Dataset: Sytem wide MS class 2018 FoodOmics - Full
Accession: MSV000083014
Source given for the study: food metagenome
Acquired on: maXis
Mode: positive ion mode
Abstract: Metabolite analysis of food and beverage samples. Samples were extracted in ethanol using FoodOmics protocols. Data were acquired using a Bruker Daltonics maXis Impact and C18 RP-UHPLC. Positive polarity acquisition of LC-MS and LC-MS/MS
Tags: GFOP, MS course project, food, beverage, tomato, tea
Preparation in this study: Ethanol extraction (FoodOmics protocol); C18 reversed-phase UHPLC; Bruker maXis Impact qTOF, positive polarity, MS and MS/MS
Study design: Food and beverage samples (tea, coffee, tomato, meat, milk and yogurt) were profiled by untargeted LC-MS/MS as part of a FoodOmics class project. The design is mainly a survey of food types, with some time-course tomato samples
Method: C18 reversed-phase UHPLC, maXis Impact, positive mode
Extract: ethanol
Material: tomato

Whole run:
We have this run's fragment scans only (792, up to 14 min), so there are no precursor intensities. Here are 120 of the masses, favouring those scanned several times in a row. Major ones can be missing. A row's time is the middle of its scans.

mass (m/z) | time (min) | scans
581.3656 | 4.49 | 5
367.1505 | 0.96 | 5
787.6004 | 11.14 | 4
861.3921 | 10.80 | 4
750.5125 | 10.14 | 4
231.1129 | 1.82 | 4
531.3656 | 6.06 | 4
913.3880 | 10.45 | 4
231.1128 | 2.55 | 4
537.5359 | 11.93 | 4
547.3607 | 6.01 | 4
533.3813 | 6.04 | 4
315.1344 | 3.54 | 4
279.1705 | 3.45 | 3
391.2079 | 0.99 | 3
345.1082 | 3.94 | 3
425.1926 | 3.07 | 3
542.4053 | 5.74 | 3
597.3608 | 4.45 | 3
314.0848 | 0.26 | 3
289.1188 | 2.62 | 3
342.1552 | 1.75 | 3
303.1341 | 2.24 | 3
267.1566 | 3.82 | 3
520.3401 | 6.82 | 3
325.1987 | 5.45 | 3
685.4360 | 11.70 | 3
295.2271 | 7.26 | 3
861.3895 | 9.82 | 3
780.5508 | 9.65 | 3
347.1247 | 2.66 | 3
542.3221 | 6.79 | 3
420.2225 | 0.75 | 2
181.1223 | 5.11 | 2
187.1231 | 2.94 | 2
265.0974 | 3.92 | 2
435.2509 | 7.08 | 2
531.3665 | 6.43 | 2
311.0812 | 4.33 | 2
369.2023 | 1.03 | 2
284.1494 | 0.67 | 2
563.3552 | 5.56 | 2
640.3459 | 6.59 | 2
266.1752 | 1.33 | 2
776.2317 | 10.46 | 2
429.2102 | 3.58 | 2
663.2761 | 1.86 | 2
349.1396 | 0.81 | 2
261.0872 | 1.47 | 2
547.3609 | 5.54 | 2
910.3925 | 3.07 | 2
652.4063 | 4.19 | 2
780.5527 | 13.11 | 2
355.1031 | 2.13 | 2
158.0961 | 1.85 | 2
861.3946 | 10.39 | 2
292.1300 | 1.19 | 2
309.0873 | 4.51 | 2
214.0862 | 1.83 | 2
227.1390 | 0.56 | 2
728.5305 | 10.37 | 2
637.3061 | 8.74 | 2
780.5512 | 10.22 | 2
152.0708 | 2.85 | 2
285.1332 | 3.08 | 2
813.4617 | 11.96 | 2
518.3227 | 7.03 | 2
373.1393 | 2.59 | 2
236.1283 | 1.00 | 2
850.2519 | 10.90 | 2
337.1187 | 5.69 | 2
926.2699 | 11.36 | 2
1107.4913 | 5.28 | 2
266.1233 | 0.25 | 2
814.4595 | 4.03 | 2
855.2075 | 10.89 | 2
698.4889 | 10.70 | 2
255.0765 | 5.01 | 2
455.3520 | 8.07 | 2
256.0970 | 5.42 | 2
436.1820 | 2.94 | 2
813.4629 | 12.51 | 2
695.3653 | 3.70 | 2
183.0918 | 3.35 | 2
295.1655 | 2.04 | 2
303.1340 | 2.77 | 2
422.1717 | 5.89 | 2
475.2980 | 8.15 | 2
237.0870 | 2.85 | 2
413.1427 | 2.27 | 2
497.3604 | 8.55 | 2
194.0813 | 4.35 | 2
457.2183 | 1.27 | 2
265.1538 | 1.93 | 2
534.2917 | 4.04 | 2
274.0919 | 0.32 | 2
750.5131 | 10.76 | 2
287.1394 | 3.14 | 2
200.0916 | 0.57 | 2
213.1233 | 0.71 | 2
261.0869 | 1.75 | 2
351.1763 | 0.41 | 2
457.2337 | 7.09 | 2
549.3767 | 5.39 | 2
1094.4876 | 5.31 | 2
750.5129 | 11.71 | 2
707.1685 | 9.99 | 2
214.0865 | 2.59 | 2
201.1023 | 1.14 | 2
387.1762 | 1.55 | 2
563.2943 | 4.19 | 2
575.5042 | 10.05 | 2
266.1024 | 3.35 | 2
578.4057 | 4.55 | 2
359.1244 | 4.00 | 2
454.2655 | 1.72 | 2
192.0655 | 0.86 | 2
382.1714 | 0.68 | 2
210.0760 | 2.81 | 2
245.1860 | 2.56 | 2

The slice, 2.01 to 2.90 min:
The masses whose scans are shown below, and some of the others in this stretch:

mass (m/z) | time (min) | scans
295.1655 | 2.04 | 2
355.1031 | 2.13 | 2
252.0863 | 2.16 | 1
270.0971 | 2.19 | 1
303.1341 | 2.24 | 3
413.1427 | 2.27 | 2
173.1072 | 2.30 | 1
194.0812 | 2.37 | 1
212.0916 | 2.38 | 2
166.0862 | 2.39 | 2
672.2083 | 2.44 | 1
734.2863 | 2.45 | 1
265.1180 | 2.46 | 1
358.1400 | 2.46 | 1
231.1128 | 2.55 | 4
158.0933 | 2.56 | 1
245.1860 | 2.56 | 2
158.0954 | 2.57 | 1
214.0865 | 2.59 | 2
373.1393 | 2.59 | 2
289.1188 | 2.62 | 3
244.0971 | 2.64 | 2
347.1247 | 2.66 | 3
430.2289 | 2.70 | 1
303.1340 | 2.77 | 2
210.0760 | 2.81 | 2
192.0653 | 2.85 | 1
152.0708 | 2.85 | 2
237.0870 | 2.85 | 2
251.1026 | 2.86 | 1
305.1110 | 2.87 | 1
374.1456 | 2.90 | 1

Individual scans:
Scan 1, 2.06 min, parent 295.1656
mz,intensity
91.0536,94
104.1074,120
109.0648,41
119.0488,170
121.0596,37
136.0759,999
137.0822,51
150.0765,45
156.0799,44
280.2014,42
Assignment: Level 3: C15H22N2O4 | [M+H]+ | H-Tyr-Leu-OH or isomer | CC(C)CC(NC(=O)C(N)Cc1ccc(O)cc1)C(=O)O Ambiguous: H-Tyr-Ile-OH (CCC(C)C(NC(=O)C(N)Cc1ccc(O)cc1)C(=O)O) fits too.
Peak assignments:
91.0536 C7H7+
119.0488 C8H7O+
136.0759 C8H10NO+
150.0765 C5H12NO4+

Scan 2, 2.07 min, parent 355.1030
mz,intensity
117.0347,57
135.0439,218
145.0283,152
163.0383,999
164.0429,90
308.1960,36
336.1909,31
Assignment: [M+H]+ of Chlorogenic Acid (C16H18O9); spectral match. O=C(C=Cc1ccc(O)c(O)c1)OC1CC(O)(C(=O)O)CC(O)C1O Ambiguous: Cryptochlorogenic acid (O=C(C=Cc1ccc(O)c(O)c1)OC1C(O)CC(O)(C(=O)O)CC1O) fits too.
Peak assignments:
135.0439 C8H7O2+
145.0283 C9H5O2+
163.0383 C9H7O3+

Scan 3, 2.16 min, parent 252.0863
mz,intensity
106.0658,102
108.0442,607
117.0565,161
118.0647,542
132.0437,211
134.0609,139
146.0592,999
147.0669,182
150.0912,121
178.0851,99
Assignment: Ion C12H14NO5+, likely [M+H]+ of C12H13NO5; structure open. (p = 0.83).
Peak assignments:
106.0658 C7H8N+
108.0442 C6H6NO+
117.0565 C8H7N+•
118.0647 C8H8N+
132.0437 C8H6NO+
134.0609 C8H8NO+
146.0592 C9H8NO+
147.0669 C9H9NO+•
150.0912 C9H12NO+

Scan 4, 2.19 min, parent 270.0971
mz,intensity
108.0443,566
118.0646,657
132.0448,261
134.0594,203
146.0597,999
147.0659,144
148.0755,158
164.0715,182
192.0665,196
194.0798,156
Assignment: The ion is C12H16NO6+. (p = 0.90).
Peak assignments:
108.0443 C6H6NO+
118.0646 C8H8N+
132.0448 C8H6NO+
134.0594 C8H8NO+
146.0597 C9H8NO+
148.0755 C9H10NO+
164.0715 C9H10NO2+

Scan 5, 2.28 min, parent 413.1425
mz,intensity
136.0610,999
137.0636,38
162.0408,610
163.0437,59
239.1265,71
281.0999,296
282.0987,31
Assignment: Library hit: N6-Threonylcarbamoyladenosine; C15H20N6O8; [M+H]+; CC(O)C(NC(=O)Nc1ncnc2c1ncn2C1OC(CO)C(O)C1O)C(=O)O. Regioisomers cannot be ruled out by MS2.
Peak assignments:
162.0408 C6H4N5O+
281.0999 C10H13N6O4+ from *n1cnc2c(NC(=O)NC(C(=O)O)C(C)O)ncnc21
282.0987 C14H12N5O2+

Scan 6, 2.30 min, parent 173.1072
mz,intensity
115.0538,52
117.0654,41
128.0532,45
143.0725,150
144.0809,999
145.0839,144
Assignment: The ion is C11H13N2+. (p = 1.00).
Peak assignments:
115.0538 C9H7+
143.0725 C10H9N+•
144.0809 C10H10N+

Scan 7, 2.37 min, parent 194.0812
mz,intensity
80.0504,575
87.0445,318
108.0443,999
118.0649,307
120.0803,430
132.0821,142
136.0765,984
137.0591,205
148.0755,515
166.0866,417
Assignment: The ion is C10H12NO3+. (p = 0.99).
Peak assignments:
80.0504 C5H6N+
87.0445 C4H7O2+
108.0443 C6H6NO+
118.0649 C8H8N+
120.0803 C8H10N+
136.0765 C8H10NO+
137.0591 C8H9O2+
148.0755 C9H10NO+
166.0866 C9H12NO2+

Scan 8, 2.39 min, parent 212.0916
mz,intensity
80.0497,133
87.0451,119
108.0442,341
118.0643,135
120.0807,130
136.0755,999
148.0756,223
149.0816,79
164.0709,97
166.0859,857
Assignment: Ion C10H14NO4+, likely [M+H]+ of C10H13NO4; structure open. (p = 0.96).
Candidates for C10H13NO4 [M+H]+, with the chance of each:
0.33 4-[2-formyl-5-(hydroxymethyl)pyrrol-1-yl]butanoic acid, O=Cc1ccc(CO)n1CCCC(=O)O
0.04 2-[2-formyl-5-(hydroxymethyl)pyrrol-1-yl]butanoic acid, CCC(C(=O)O)n1c(C=O)ccc1CO
0.63 something else
Peak assignments:
80.0497 C5H6N+
108.0442 C6H6NO+
118.0643 C8H8N+
120.0807 C8H10N+
136.0755 C8H10NO+
148.0756 C9H10NO+
164.0709 C9H10NO2+
166.0859 C9H12NO2+

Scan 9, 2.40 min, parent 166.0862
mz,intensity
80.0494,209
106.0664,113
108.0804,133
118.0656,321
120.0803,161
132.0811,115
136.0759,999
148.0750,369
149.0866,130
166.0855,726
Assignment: The ion is C9H12NO2+. (p = 1.00).
Peak assignments:
80.0494 C5H6N+
108.0804 C7H10N+
118.0656 C8H8N+
120.0803 C8H10N+
136.0759 C8H10NO+
148.0750 C9H10NO+
166.0855 precursor

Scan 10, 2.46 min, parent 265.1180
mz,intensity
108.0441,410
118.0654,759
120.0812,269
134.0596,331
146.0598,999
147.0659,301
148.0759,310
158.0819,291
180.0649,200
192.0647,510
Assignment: Tentative composition C13H17N2O4+. (p = 0.66).
Peak assignments:
108.0441 C6H6NO+
118.0654 C8H8N+
120.0812 C8H10N+
134.0596 C8H8NO+
146.0598 C9H8NO+
148.0759 C9H10NO+
158.0819 C7H12NO3+
180.0649 C9H10NO3+
192.0647 C10H10NO3+

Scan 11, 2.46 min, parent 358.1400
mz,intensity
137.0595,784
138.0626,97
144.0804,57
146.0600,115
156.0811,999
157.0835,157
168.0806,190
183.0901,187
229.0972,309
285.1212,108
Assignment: Tentative composition C18H20N3O5+. (p = 0.59).
Peak assignments:
137.0595 C8H9O2+
144.0804 C10H10N+
146.0600 C9H8NO+
156.0811 C11H10N+
168.0806 C12H10N+
229.0972 C13H13N2O2+

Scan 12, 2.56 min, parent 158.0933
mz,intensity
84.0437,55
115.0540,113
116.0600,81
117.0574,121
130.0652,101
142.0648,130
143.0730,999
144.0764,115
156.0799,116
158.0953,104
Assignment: Low-mass fragments fit 84.0437 C4H6NO+. No formula scored well. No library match.

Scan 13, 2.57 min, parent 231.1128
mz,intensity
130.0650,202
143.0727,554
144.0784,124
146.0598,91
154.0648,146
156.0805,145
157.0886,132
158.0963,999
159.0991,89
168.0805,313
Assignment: Neutral formula C13H14N2O2 ([M+H]+); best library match Tetrahydroharman-3-carboxylic acid, SMILES CC1NC(C(=O)O)Cc2c1[nH]c1ccccc21.
Peak assignments:
130.0650 C9H8N+ indolylmethyl (quinolinium)
143.0727 C10H9N+•
146.0598 C9H8NO+
154.0648 C11H8N+
156.0805 C11H10N+
157.0886 C11H11N+•
158.0963 C11H12N+
168.0805 C12H10N+

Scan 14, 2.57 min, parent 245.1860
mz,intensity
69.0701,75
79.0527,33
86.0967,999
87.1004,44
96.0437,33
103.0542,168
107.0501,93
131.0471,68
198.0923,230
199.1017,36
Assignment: Ion C12H25N2O3+, likely [M+H]+ of C12H24N2O3; structure open. (p = 0.97). Class: Carboxylic acids and derivatives.
Candidates for C12H24N2O3 [M+H]+, with the chance of each:
0.27 Leucylleucine, CC(C)CC(N)C(=O)NC(CC(C)C)C(=O)O
0.06 H-Leu-Ile-OH, CCC(C)C(NC(=O)C(N)CC(C)C)C(=O)O
0.67 something else
Peak assignments:
69.0701 C5H9+
86.0967 C5H12N+
103.0542 C8H7+
107.0501 C7H7O+

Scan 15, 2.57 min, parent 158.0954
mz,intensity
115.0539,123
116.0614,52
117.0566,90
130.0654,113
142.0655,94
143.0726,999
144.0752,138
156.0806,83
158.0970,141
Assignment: Low-mass fragments fit 156.0806 C11H10N+, 142.0655 C10H8N+, 130.0654 C9H8N+, 115.0539 C9H7+. No formula scored well. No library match.

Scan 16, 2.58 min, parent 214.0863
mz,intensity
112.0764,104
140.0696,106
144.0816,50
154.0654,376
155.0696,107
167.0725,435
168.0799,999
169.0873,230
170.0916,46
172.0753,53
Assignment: Elutes with scan 13, and the two masses fit one molecule, C13H14N2O2, as [M+H]+ there and [M+H-NH3]+ here. So this ion is probably C13H12NO2+.
Peak assignments:
144.0816 C10H10N+
154.0654 C11H8N+
167.0725 C12H9N+•
168.0799 C12H10N+
172.0753 C11H10NO+

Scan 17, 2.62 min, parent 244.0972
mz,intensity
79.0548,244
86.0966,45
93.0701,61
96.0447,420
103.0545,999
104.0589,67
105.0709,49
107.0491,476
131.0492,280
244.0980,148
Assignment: The ion is C14H14NO3+. (p = 0.94).
Peak assignments:
79.0548 C6H7+
93.0701 C7H9+
96.0447 C5H6NO+
103.0545 C8H7+
107.0491 C7H7O+
131.0492 C9H7O+
244.0980 precursor

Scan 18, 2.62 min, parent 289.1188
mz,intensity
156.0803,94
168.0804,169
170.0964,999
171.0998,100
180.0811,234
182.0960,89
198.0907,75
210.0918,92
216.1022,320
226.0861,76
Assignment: Ion C15H17N2O4+, likely [M+H]+ of C15H16N2O4; structure open. (p = 0.99).
Candidates for C15H16N2O4 [M+H]+, with the chance of each:
0.49 O=C(O)CCC1NC(C(=O)O)Cc2c1[nH]c1ccccc21
0.09 O=C(O)CCC1(C(=O)O)NCCc2c1[nH]c1ccccc21
0.42 something else
Peak assignments:
156.0803 C11H10N+
168.0804 C12H10N+
170.0964 C12H12N+
180.0811 C13H10N+
182.0960 C13H12N+
198.0907 C13H12NO+
210.0918 C14H12NO+
216.1022 C13H14NO2+
226.0861 C14H12NO2+

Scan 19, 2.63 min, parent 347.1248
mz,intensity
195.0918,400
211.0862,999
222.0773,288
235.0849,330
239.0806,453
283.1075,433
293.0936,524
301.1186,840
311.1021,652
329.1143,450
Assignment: Ion C17H19N2O6+, likely [M+H]+ of C17H18N2O6; structure open. (p = 0.98).
Candidates for C17H18N2O6 [M+H]+, with the chance of each:
0.14 O=C(O)c1cc2c([nH]c3ccccc32)c(C(O)CC(O)C(O)CO)n1 (in silico)
0.86 something else
Peak assignments:
195.0918 C13H11N2+
211.0862 C13H11N2O+
235.0849 C12H13NO4+•
239.0806 C14H11N2O2+
283.1075 C16H15N2O3+
301.1186 C16H17N2O4+
311.1021 C17H15N2O4+
329.1143 C17H17N2O5+

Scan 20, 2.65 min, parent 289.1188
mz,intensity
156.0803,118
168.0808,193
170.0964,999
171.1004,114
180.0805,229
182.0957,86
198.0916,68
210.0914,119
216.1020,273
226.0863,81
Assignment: Ion C15H17N2O4+, likely [M+H]+ of C15H16N2O4; structure open. (p = 0.99).
Candidates for C15H16N2O4 [M+H]+, with the chance of each:
0.49 O=C(O)CCC1NC(C(=O)O)Cc2c1[nH]c1ccccc21
0.09 O=C(O)CCC1(C(=O)O)NCCc2c1[nH]c1ccccc21
0.42 something else
Peak assignments:
156.0803 C11H10N+
168.0808 C12H10N+
170.0964 C12H12N+
180.0805 C13H10N+
182.0957 C13H12N+
198.0916 C13H12NO+
210.0914 C14H12NO+
216.1020 C13H14NO2+
226.0863 C14H12NO2+

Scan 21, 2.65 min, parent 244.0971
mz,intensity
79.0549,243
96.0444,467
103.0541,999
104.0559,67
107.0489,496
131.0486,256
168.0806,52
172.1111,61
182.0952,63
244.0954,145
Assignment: Ion C14H14NO3+, likely [M+H]+ of C14H13NO3; structure open. (p = 0.74).
Candidates, with the chance of each:
0.15 3-phenyl-2-pyridin-2-yloxypropanoic acid, O=C(O)C(Cc1ccccc1)Oc1ccccn1 as [M+H]+
0.06 2-(2-formylpyrrol-1-yl)-3-phenylpropanoic acid, O=Cc1cccn1C(Cc1ccccc1)C(=O)O as [M+H]+
0.04 2-(3-hydroxypyridin-1-ium-1-yl)-3-phenylpropanoate, O=C(O)C(Cc1ccccc1)[n+]1cccc(O)c1 as [M]+
0.04 3-(4-oxo-1-pyridinyl)-2-phenylpropanoic acid, O=C(O)C(Cn1ccc(=O)cc1)c1ccccc1 as [M+H]+
0.71 something else
Peak assignments:
79.0549 C6H7+
96.0444 C5H6NO+
103.0541 C8H7+
107.0489 C7H7O+
131.0486 C9H7O+
168.0806 C12H10N+
172.1111 C12H14N+
244.0954 precursor

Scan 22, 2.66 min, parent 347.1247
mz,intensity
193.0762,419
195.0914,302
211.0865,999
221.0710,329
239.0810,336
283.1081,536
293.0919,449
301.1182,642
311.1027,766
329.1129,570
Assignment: Ion C17H19N2O6+, likely [M+H]+ of C17H18N2O6; structure open. (p = 0.99).
Candidates for C17H18N2O6 [M+H]+, with the chance of each:
0.14 O=C(O)c1cc2c([nH]c3ccccc32)c(C(O)CC(O)C(O)CO)n1 (in silico)
0.86 something else
Peak assignments:
193.0762 C13H9N2+
195.0914 C13H11N2+
211.0865 C13H11N2O+
221.0710 C14H9N2O+
239.0810 C14H11N2O2+
283.1081 C16H15N2O3+
293.0919 C17H13N2O3+
301.1182 C16H17N2O4+
311.1027 C17H15N2O4+
329.1129 C17H17N2O5+

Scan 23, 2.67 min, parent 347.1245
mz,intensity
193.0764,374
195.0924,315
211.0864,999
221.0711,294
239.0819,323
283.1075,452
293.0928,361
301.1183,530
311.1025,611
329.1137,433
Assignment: Ion C17H19N2O6+, likely [M+H]+ of C17H18N2O6; structure open. (p = 0.99).
Candidates for C17H18N2O6 [M+H]+, with the chance of each:
0.14 O=C(O)c1cc2c([nH]c3ccccc32)c(C(O)CC(O)C(O)CO)n1 (in silico)
0.86 something else
Peak assignments:
193.0764 C13H9N2+
195.0924 C13H11N2+
211.0864 C13H11N2O+
221.0711 C14H9N2O+
239.0819 C14H11N2O2+
283.1075 C16H15N2O3+
293.0928 C17H13N2O3+
301.1183 C16H17N2O4+
311.1025 C17H15N2O4+
329.1137 C17H17N2O5+

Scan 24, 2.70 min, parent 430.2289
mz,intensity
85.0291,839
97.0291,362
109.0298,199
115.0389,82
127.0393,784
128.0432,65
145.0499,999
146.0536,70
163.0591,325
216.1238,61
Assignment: Ion C17H36NO11+, likely [M+NH4]+ of C17H32O11; structure open. (p = 0.92).
Candidates for C17H32O11 [M+NH4]+, with the chance of each:
0.06 CCCCCOC1OC(CO)C(OC2OC(CO)C(O)C(O)C2O)C(O)C1O
0.04 CCCC(C)OC1OC(COC2OC(CO)C(O)C(O)C2O)C(O)C(O)C1O
0.03 Isopentyl gentiobioside, CC(C)CCOC1OC(COC2OC(CO)C(O)C(O)C2O)C(O)C(O)C1O
0.87 something else
Peak assignments:
85.0291 C4H5O2+
97.0291 C5H5O2+
115.0389 C5H7O3+
127.0393 C6H7O3+
145.0499 C6H9O4+
163.0591 C6H11O5+
216.1238 C10H18NO4+

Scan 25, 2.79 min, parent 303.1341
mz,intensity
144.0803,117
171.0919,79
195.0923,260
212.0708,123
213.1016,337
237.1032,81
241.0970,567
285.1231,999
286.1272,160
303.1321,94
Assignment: Ion C16H19N2O4+, likely [M+H]+ of C16H18N2O4; structure open. (p = 0.88).
Peak assignments:
144.0803 C10H10N+
171.0919 C11H11N2+
195.0923 C13H11N2+
212.0708 C13H10NO2+
213.1016 C13H13N2O+
237.1032 C15H13N2O+
241.0970 C14H13N2O2+
285.1231 C16H17N2O3+
303.1321 precursor

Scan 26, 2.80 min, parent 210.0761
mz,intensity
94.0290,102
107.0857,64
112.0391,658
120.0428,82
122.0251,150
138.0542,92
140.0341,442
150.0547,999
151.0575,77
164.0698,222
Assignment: Ion C10H12NO4+, likely [M+H]+ of C10H11NO4; structure open. (p = 0.97).
Peak assignments:
94.0290 C5H4NO+
107.0857 C8H11+
112.0391 C5H6NO2+
138.0542 C7H8NO2+
140.0341 C6H6NO3+
150.0547 C8H8NO2+
164.0698 C9H10NO2+

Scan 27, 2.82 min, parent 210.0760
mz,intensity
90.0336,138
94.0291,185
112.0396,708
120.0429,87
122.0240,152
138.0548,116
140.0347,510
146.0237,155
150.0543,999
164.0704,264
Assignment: Ion C10H12NO4+, likely [M+H]+ of C10H11NO4; structure open. (p = 0.98).
Peak assignments:
90.0336 C6H4N+
94.0291 C5H4NO+
112.0396 C5H6NO2+
122.0240 C6H4NO2+
138.0548 C7H8NO2+
140.0347 C6H6NO3+
150.0543 C8H8NO2+
164.0704 C9H10NO2+

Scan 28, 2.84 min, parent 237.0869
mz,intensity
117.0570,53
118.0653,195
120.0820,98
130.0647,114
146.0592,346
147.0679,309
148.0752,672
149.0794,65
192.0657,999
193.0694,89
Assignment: Ion C11H13N2O4+, likely [M+H]+ of C11H12N2O4; structure open. (p = 0.93).
Peak assignments:
118.0653 C8H8N+
130.0647 C9H8N+
146.0592 C9H8NO+
147.0679 C9H9NO+•
148.0752 C9H10NO+
192.0657 C10H10NO3+

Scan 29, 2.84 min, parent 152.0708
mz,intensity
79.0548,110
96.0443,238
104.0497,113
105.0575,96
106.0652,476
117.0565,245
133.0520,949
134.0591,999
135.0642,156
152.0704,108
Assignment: Ion C8H10NO2+, likely [M+H]+ of C8H9NO2; structure open. (p = 0.96).
Candidates for C8H9NO2 [M+H]+, with the chance of each:
0.08 2-(3-hydroxyprop-1-enyl)pyridin-3-ol, OCC=Cc1ncccc1O
0.04 1-(3-hydroxy-2-pyridinyl)propan-1-one, CCC(=O)c1ncccc1O
0.04 6-(3-hydroxyprop-1-enyl)pyridin-3-ol, OCC=Cc1ccc(O)cn1
0.84 something else
Peak assignments:
79.0548 C6H7+
96.0443 C5H6NO+
104.0497 C7H6N+
106.0652 C7H8N+
117.0565 C8H7N+•
133.0520 C8H7NO+•
134.0591 C8H8NO+
152.0704 precursor

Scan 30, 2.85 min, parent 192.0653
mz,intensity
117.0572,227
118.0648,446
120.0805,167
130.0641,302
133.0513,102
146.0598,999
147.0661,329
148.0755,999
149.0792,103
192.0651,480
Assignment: Ion C10H10NO3+, likely [M+H]+ of C10H9NO3; structure open. (p = 0.84).
Peak assignments:
117.0572 C8H7N+•
118.0648 C8H8N+
120.0805 C8H10N+
130.0641 C9H8N+
133.0513 C8H7NO+•
146.0598 C9H8NO+
148.0755 C9H10NO+
192.0651 precursor

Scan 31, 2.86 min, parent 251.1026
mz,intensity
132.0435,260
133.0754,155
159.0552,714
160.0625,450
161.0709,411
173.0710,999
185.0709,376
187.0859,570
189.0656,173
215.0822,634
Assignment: Ion C12H15N2O4+, likely [M+H]+ of C12H14N2O4; structure open. (p = 1.00).
Candidates for C12H14N2O4 [M+H]+, with the chance of each:
0.18 2-(furan-2-yl)-5-(2S,3S,4-trihydroxybutyl)pyrazine, OCC(O)C(O)Cc1cnc(-c2ccco2)cn1
0.12 2-(furan-2-yl)-6-(2S,3S,4-trihydroxybutyl)pyrazine, OCC(O)C(O)Cc1cncc(-c2ccco2)n1
0.05 OCC(O)C(O)C(O)c1cnc2ccccc2n1
0.65 something else
Peak assignments:
132.0435 C8H6NO+
133.0754 C8H9N2+
159.0552 C9H7N2O+
160.0625 C9H8N2O+•
161.0709 C9H9N2O+
173.0710 C10H9N2O+
185.0709 C11H9N2O+
187.0859 C11H11N2O+
189.0656 C10H9N2O2+
215.0822 C12H11N2O2+

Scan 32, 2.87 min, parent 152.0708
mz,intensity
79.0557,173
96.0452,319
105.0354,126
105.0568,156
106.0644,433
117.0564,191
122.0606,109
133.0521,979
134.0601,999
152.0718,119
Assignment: Ion C8H10NO2+, likely [M+H]+ of C8H9NO2; structure open. (p = 0.96).
Candidates for C8H9NO2 [M+H]+, with the chance of each:
0.08 2-(3-hydroxyprop-1-enyl)pyridin-3-ol, OCC=Cc1ncccc1O
0.04 1-(3-hydroxy-2-pyridinyl)propan-1-one, CCC(=O)c1ncccc1O
0.04 6-(3-hydroxyprop-1-enyl)pyridin-3-ol, OCC=Cc1ccc(O)cn1
0.84 something else
Peak assignments:
96.0452 C5H6NO+
105.0568 C7H7N+•
106.0644 C7H8N+
117.0564 C8H7N+•
122.0606 C7H8NO+
133.0521 C8H7NO+•
134.0601 C8H8NO+
152.0718 precursor

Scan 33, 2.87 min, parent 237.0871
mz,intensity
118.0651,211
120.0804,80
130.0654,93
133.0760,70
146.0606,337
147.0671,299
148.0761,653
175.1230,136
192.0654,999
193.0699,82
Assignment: Ion C11H13N2O4+, likely [M+H]+ of C11H12N2O4; structure open. (p = 0.92).
Peak assignments:
118.0651 C8H8N+
120.0804 C8H10N+
130.0654 C9H8N+
133.0760 C8H9N2+
146.0606 C9H8NO+
147.0671 C9H9NO+•
148.0761 C9H10NO+
192.0654 C10H10NO3+

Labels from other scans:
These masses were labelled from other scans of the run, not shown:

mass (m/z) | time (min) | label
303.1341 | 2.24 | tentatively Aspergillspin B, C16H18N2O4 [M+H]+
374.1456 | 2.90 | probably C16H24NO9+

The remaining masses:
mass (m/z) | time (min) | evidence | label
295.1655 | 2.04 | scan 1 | tentatively H-Tyr-Leu-OH or an isomer, C15H22N2O4 [M+H]+
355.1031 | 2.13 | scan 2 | putatively Chlorogenic Acid or an isomer, C16H18O9 [M+H]+
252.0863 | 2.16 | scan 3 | probably C12H13NO5 [M+H]+
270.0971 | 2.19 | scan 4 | C12H16NO6+
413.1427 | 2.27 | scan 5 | putatively N6-Threonylcarbamoyladenosine, C15H20N6O8 [M+H]+
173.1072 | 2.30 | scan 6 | C11H13N2+
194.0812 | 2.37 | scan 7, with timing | probably [M+H-H2O]+ of the molecule that gives 212.0916 (C10H13NO4)
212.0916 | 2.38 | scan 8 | probably C10H13NO4 [M+H]+
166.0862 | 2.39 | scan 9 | C9H12NO2+
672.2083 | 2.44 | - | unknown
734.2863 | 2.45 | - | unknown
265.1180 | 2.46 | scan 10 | tentatively C13H17N2O4+
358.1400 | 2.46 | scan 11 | tentatively C18H20N3O5+
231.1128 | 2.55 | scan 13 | putatively Tetrahydroharman-3-carboxylic acid, C13H14N2O2 [M+H]+
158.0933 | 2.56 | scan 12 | unknown
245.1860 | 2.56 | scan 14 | probably C12H24N2O3 [M+H]+
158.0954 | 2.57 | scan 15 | unknown
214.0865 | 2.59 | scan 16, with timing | probably [M+H-NH3]+ of the molecule that gives 231.1128 (putatively Tetrahydroharman-3-carboxylic acid)
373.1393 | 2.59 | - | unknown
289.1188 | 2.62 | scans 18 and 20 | probably C15H16N2O4 [M+H]+
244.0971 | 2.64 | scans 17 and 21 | probably C14H13NO3 [M+H]+
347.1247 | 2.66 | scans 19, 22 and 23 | probably C17H18N2O6 [M+H]+
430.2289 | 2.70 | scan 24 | probably C17H32O11 [M+NH4]+
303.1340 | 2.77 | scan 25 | probably C16H18N2O4 [M+H]+
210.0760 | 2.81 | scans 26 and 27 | probably C10H11NO4 [M+H]+
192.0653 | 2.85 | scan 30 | probably C10H9NO3 [M+H]+
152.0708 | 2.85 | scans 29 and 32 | probably C8H9NO2 [M+H]+
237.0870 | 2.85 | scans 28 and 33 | probably C11H12N2O4 [M+H]+
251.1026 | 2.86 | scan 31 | probably C12H14N2O4 [M+H]+
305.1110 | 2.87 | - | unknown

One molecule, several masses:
- At 2.38 min, 2 masses probably come from one molecule, C10H13NO4: 212.0916 [M+H]+ and 194.0812 [M+H-H2O]+.
- At 2.55 min, 2 masses probably come from one molecule, putatively Tetrahydroharman-3-carboxylic acid (C13H14N2O2): 231.1128 [M+H]+ and 214.0865 [M+H-NH3]+.